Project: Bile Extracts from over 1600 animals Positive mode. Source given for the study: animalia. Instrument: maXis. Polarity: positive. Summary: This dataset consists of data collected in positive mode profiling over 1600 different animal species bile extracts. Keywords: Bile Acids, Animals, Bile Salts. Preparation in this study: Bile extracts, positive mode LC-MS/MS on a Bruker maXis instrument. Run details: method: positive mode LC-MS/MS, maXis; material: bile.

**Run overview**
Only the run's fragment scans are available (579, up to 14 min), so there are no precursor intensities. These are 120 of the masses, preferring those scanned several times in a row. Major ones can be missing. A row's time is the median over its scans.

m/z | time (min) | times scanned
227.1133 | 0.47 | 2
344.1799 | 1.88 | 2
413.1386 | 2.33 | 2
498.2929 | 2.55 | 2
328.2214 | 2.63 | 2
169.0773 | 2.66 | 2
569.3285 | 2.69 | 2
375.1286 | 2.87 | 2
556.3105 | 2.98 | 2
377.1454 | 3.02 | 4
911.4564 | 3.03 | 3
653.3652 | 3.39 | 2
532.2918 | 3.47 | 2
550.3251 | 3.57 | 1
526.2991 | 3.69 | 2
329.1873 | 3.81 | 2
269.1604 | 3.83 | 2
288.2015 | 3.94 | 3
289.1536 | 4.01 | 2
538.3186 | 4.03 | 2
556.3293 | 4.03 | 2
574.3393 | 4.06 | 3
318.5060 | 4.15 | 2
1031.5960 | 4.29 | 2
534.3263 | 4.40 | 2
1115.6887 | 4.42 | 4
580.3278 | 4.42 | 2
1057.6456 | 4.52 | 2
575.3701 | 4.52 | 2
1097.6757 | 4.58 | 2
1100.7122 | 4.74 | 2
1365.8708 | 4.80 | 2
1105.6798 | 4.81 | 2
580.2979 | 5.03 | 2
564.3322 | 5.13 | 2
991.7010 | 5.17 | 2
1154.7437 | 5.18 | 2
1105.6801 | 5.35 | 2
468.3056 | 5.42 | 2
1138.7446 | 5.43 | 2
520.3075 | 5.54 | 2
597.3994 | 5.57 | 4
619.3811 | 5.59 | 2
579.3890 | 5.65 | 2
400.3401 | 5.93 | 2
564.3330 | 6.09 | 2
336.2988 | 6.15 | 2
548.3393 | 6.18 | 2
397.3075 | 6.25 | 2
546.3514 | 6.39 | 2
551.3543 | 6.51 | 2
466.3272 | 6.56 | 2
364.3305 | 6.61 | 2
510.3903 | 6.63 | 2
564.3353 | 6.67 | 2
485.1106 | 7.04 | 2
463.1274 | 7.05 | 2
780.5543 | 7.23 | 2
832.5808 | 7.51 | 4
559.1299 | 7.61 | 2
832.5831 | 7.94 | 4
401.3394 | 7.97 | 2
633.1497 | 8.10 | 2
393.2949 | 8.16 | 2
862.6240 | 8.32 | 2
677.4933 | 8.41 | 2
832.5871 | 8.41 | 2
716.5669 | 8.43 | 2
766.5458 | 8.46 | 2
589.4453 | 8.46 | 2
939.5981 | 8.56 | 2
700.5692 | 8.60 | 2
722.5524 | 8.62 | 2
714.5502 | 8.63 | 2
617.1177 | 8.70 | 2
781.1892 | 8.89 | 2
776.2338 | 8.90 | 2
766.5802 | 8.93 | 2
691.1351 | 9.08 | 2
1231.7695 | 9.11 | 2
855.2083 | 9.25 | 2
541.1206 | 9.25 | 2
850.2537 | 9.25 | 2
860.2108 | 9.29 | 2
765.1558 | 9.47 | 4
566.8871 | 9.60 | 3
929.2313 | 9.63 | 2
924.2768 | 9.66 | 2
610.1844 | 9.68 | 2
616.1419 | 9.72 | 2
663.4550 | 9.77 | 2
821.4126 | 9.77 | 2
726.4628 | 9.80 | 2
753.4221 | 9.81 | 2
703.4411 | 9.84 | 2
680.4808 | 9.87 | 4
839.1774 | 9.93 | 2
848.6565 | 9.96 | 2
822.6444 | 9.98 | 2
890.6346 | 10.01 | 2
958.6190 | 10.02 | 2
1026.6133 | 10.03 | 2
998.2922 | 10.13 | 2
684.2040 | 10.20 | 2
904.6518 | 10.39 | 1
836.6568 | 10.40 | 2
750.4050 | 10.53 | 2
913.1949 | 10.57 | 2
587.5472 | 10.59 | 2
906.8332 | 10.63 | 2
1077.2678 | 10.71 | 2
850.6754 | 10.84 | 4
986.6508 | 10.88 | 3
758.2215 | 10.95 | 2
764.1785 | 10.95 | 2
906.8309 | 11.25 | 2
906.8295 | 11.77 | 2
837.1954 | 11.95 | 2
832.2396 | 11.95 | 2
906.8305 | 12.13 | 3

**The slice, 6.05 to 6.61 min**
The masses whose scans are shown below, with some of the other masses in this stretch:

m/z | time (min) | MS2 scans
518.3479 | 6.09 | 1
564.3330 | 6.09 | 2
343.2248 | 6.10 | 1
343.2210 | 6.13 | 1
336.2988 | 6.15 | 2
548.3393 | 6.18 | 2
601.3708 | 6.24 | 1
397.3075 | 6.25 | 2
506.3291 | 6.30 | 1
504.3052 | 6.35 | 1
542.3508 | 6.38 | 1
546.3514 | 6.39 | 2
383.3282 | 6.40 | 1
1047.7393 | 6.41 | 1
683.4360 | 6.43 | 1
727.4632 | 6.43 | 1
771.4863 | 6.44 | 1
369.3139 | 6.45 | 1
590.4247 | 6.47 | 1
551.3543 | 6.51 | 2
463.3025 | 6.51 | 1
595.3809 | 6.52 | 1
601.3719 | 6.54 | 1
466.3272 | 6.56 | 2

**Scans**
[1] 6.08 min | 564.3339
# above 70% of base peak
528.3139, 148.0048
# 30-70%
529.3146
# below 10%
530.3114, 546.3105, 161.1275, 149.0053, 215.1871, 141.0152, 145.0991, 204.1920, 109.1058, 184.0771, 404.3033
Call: Ion C29H51NNaO6S+, likely [M+Na]+ of C29H51NO6S; structure open.
Peak formulas, by exact mass: 141.0152 C4H6NaO4+ | 148.0048 C2H7NNaO3S+ | 404.3033 C21H42NO6+

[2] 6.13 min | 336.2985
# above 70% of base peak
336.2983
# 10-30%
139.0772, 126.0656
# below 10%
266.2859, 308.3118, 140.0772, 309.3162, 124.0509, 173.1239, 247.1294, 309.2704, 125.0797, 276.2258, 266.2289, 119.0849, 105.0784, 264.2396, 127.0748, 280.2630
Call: Ion formula probably C20H38N3O+. This scan alone may not settle the call.

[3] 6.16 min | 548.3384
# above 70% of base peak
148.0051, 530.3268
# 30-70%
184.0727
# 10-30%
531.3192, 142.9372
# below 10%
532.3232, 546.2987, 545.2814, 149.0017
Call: Ion formula probably C27H51NO8P+. This scan alone may not settle the call.

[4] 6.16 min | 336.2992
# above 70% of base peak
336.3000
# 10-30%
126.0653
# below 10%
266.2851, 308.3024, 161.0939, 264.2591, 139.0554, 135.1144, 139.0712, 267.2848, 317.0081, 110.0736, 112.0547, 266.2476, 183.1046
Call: Ion formula probably C20H38N3O+. This scan alone may not settle the call.

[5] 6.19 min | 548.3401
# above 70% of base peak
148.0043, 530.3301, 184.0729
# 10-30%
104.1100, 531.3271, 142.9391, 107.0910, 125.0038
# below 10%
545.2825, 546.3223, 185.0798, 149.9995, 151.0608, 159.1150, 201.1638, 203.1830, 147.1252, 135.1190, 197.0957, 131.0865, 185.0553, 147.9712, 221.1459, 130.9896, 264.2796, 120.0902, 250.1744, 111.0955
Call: Losses from the precursor: H2O to 530.3301. By mass alone: 147.1252 C5H15N4O+, 131.0865 C10H11+.

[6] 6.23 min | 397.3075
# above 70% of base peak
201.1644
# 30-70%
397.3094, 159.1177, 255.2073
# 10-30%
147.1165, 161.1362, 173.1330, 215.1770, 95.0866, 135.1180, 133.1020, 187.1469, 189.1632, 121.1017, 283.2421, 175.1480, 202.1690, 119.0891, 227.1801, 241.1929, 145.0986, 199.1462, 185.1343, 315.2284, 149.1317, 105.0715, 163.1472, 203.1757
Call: Ion formula C27H41O2+; adduct and structure open. This scan alone may not settle the call.
Peak formulas, by exact mass: 95.0866 C7H11+ | 105.0715 C8H9+ | 121.1017 C9H13+ | 133.1020 C10H13+ | 135.1180 C10H15+ | 147.1165 C11H15+ | 149.1317 C11H17+ | 159.1177 C12H15+ | 163.1472 C12H19+ | 173.1330 C13H17+ | 175.1480 C13H19+ | 185.1343 C14H17+ | 187.1469 C14H19+ | 189.1632 C14H21+ | 201.1644 C15H21+ | 227.1801 C17H23+ | 283.2421 C21H31+ | 397.3094 C27H41O2+ precursor

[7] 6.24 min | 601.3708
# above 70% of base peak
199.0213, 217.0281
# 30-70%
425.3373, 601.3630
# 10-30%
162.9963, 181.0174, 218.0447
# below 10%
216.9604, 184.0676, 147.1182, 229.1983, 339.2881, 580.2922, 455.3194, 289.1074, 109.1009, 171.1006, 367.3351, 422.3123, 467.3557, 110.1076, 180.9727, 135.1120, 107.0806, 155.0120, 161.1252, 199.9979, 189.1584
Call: Ion formula probably C33H54NaO8+. This scan alone may not settle the call.
Peak formulas, by exact mass: 109.1009 C8H13+ | 147.1182 C11H15+ | 199.0213 C6H8NaO6+ | 425.3373 C27H46NaO2+ | 455.3194 C29H43O4+

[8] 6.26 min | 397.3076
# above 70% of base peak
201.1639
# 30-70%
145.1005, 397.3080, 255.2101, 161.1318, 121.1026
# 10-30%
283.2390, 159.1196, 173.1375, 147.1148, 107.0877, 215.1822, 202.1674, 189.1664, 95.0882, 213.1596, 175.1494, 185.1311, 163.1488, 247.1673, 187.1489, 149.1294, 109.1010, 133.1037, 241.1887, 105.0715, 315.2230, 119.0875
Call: Ion C27H41O2+, likely [M+H-2H2O]+ of C27H44O4; structure open.
Peak formulas, by exact mass: 105.0715 C8H9+ | 109.1010 C8H13+ | 121.1026 C9H13+ | 145.1005 C11H13+ | 161.1318 C12H17+ | 163.1488 C12H19+ | 175.1494 C13H19+ | 185.1311 C14H17+ | 187.1489 C14H19+ | 201.1639 C15H21+ | 247.1673 C16H23O2+ | 255.2101 C19H27+ | 397.3080 C27H41O2+ precursor

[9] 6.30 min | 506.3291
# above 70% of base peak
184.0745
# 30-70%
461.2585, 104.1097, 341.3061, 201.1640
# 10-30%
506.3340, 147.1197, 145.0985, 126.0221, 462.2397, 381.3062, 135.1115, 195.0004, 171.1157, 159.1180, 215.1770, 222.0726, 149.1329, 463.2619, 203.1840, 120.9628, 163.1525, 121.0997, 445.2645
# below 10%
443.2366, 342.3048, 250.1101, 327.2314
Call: By mass alone: 149.1329 C11H17+, 135.1115 C5H15N2O2+.

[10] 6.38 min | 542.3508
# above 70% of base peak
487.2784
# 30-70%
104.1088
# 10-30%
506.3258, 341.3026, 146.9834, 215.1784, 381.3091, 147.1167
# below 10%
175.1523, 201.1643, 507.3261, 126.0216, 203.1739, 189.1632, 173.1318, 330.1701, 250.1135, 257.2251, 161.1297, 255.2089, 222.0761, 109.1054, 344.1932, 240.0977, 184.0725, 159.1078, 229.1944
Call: Ion formula probably C29H52NO6S+. This scan alone may not settle the call. Much of the strong signal is not assigned to this ion.

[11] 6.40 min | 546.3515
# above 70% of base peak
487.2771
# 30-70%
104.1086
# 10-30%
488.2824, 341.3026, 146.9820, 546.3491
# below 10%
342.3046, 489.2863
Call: Lipid LPC 18:0 (C26H54NO7P, [M+Na]+), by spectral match.
Peak formulas, by exact mass: 104.1086 C5H14NO+ | 146.9820 C2H5NaO4P+ | 341.3026 C21H41O3+ | 487.2771 C23H45NaO7P+ (loss of C3H9N) | 546.3491 C26H54NNaO7P+ precursor

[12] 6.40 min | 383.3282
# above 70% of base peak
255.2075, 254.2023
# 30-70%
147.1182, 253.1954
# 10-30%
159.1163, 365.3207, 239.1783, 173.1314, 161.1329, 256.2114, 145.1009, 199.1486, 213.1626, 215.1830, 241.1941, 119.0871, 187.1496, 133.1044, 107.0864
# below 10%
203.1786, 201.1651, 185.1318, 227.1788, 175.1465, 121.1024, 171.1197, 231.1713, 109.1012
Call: Ion formula C27H43O+; adduct and structure open.
Peak formulas, by exact mass: 107.0864 C8H11+ | 109.1012 C8H13+ | 119.0871 C9H11+ | 121.1024 C9H13+ | 145.1009 C11H13+ | 147.1182 C11H15+ | 159.1163 C12H15+ | 161.1329 C12H17+ | 173.1314 C13H17+ | 185.1318 C14H17+ | 187.1496 C14H19+ | 199.1486 C15H19+ | 201.1651 C15H21+ | 203.1786 C15H23+ | 213.1626 C16H21+ | 227.1788 C17H23+ | 239.1783 C18H23+ | 241.1941 C18H25+ | 253.1954 C19H25+ | 365.3207 C27H41+ (loss of H2O)

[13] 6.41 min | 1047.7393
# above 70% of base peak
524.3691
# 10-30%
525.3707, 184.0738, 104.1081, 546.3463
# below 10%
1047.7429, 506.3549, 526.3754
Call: Elutes with scan 11, and together they fit one molecule, C26H54NO7P, as [M+Na]+ there and [2M+H]+ here. So this ion is probably C52H109N2O14P2+.

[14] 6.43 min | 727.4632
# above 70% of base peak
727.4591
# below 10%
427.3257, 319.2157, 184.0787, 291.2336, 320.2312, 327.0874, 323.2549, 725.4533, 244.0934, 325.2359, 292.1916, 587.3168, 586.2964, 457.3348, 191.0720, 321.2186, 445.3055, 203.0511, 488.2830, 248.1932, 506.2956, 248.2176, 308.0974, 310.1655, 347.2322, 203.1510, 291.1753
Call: Ion formula probably C37H68NaO12+. Another ion of the same compound would help confirm this.

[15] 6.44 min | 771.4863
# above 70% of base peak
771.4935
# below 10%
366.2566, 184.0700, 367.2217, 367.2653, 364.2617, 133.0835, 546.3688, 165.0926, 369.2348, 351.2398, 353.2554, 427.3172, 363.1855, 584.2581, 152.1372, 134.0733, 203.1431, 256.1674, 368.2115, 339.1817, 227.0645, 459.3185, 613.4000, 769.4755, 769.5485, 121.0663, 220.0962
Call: Tentatively the lipid PS 34:5 (C40H68NO10P, [M+NH4]+). This scan alone may not settle the call.
Peak formulas, by exact mass: 121.0663 C8H9O+ | 165.0926 C10H13O2+ | 203.1431 C14H19O+ | 220.0962 C12H14NO3+ | 367.2653 C25H35O2+ | 771.4935 C40H72N2O10P+ precursor

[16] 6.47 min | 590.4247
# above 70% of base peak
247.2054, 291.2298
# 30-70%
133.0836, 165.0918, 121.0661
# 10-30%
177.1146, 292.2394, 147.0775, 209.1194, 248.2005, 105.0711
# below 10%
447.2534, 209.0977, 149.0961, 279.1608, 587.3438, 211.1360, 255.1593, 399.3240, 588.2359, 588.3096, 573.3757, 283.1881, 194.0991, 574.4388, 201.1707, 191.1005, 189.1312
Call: Ion formula probably C31H60NO9+.
Peak formulas, by exact mass: 105.0711 C8H9+ | 121.0661 C8H9O+ | 149.0961 C10H13O+ | 165.0918 C10H13O2+ | 209.0977 C15H13O+ | 247.2054 C17H27O+ | 248.2005 C16H26NO+ | 255.1593 C14H23O4+ | 279.1608 C16H23O4+ | 283.1881 C16H27O4+ | 291.2298 C19H31O2+

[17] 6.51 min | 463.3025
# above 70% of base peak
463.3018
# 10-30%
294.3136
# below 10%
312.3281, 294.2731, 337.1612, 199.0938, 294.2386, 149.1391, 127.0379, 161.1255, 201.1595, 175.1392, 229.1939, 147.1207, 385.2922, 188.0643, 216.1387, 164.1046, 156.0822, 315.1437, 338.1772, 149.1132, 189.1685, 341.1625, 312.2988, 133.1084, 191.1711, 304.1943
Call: Ion formula C25H44NaO6+; adduct and structure open. Another ion of the same compound would help confirm this.

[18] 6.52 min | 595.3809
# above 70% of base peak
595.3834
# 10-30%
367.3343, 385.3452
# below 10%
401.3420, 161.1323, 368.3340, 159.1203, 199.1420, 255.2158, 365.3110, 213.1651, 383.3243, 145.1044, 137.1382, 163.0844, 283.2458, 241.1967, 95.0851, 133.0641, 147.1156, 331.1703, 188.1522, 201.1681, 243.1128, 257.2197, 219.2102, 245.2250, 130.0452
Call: Ion C31H56NaO9+, likely [M+Na]+ of C31H56O9; structure open. Another ion of the same compound would help confirm this.
Peak formulas, by exact mass: 95.0851 C7H11+ | 161.1323 C12H17+ | 213.1651 C16H21+ | 241.1967 C18H25+ | 331.1703 C14H28NaO7+ | 595.3834 C31H56NaO9+ precursor

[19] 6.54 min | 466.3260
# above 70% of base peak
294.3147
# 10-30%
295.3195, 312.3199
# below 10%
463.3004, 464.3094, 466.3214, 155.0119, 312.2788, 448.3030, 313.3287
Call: Ion formula C23H49NO6P+; adduct and structure open. This scan alone may not settle the call.
Peak formulas, by exact mass: 294.3147 C20H40N+

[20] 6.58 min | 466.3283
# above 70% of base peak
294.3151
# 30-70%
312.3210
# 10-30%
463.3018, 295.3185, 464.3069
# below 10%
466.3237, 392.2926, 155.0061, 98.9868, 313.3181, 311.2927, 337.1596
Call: Ion C23H49NO6P+, likely [M+H]+ of C23H48NO6P; structure open.

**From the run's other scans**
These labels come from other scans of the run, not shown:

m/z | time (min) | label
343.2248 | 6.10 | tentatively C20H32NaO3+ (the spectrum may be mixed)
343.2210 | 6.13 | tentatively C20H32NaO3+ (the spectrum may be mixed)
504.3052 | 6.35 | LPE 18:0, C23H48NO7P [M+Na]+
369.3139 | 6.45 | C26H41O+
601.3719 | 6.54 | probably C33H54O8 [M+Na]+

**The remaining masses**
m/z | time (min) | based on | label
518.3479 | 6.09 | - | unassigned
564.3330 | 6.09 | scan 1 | probably C29H51NO6S [M+Na]+
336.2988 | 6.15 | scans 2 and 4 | tentatively C20H38N3O+
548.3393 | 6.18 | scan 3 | tentatively C27H51NO8P+
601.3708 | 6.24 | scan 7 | tentatively C33H54NaO8+
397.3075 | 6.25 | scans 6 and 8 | probably C27H44O4 [M+H-2H2O]+
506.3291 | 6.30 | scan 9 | unassigned
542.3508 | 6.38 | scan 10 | tentatively C29H52NO6S+ (the spectrum may be mixed)
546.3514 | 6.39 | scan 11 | putatively LPC 18:0, C26H54NO7P [M+Na]+
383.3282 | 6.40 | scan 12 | C27H43O+
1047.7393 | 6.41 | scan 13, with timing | probably [2M+H]+ of the molecule that gives 546.3514 (putatively LPC 18:0)
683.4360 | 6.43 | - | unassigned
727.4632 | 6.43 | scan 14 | tentatively C37H68NaO12+
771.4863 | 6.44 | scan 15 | tentatively PS 34:5, C40H68NO10P [M+NH4]+
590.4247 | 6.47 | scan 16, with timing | probably [M+NH4]+ of the molecule that gives 595.3809 (C31H56O9)
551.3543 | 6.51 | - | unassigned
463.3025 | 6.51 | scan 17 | probably C25H44NaO6+
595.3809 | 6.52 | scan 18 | probably C31H56O9 [M+Na]+
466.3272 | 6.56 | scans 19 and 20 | probably C23H48NO6P [M+H]+

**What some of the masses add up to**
- At 6.39 min, 2 masses probably come from one molecule, putatively LPC 18:0 (C26H54NO7P): 546.3514 [M+Na]+ and 1047.7393 [2M+H]+.
- At 6.52 min, 2 masses probably come from one molecule, C31H56O9: 595.3809 [M+Na]+ and 590.4247 [M+NH4]+.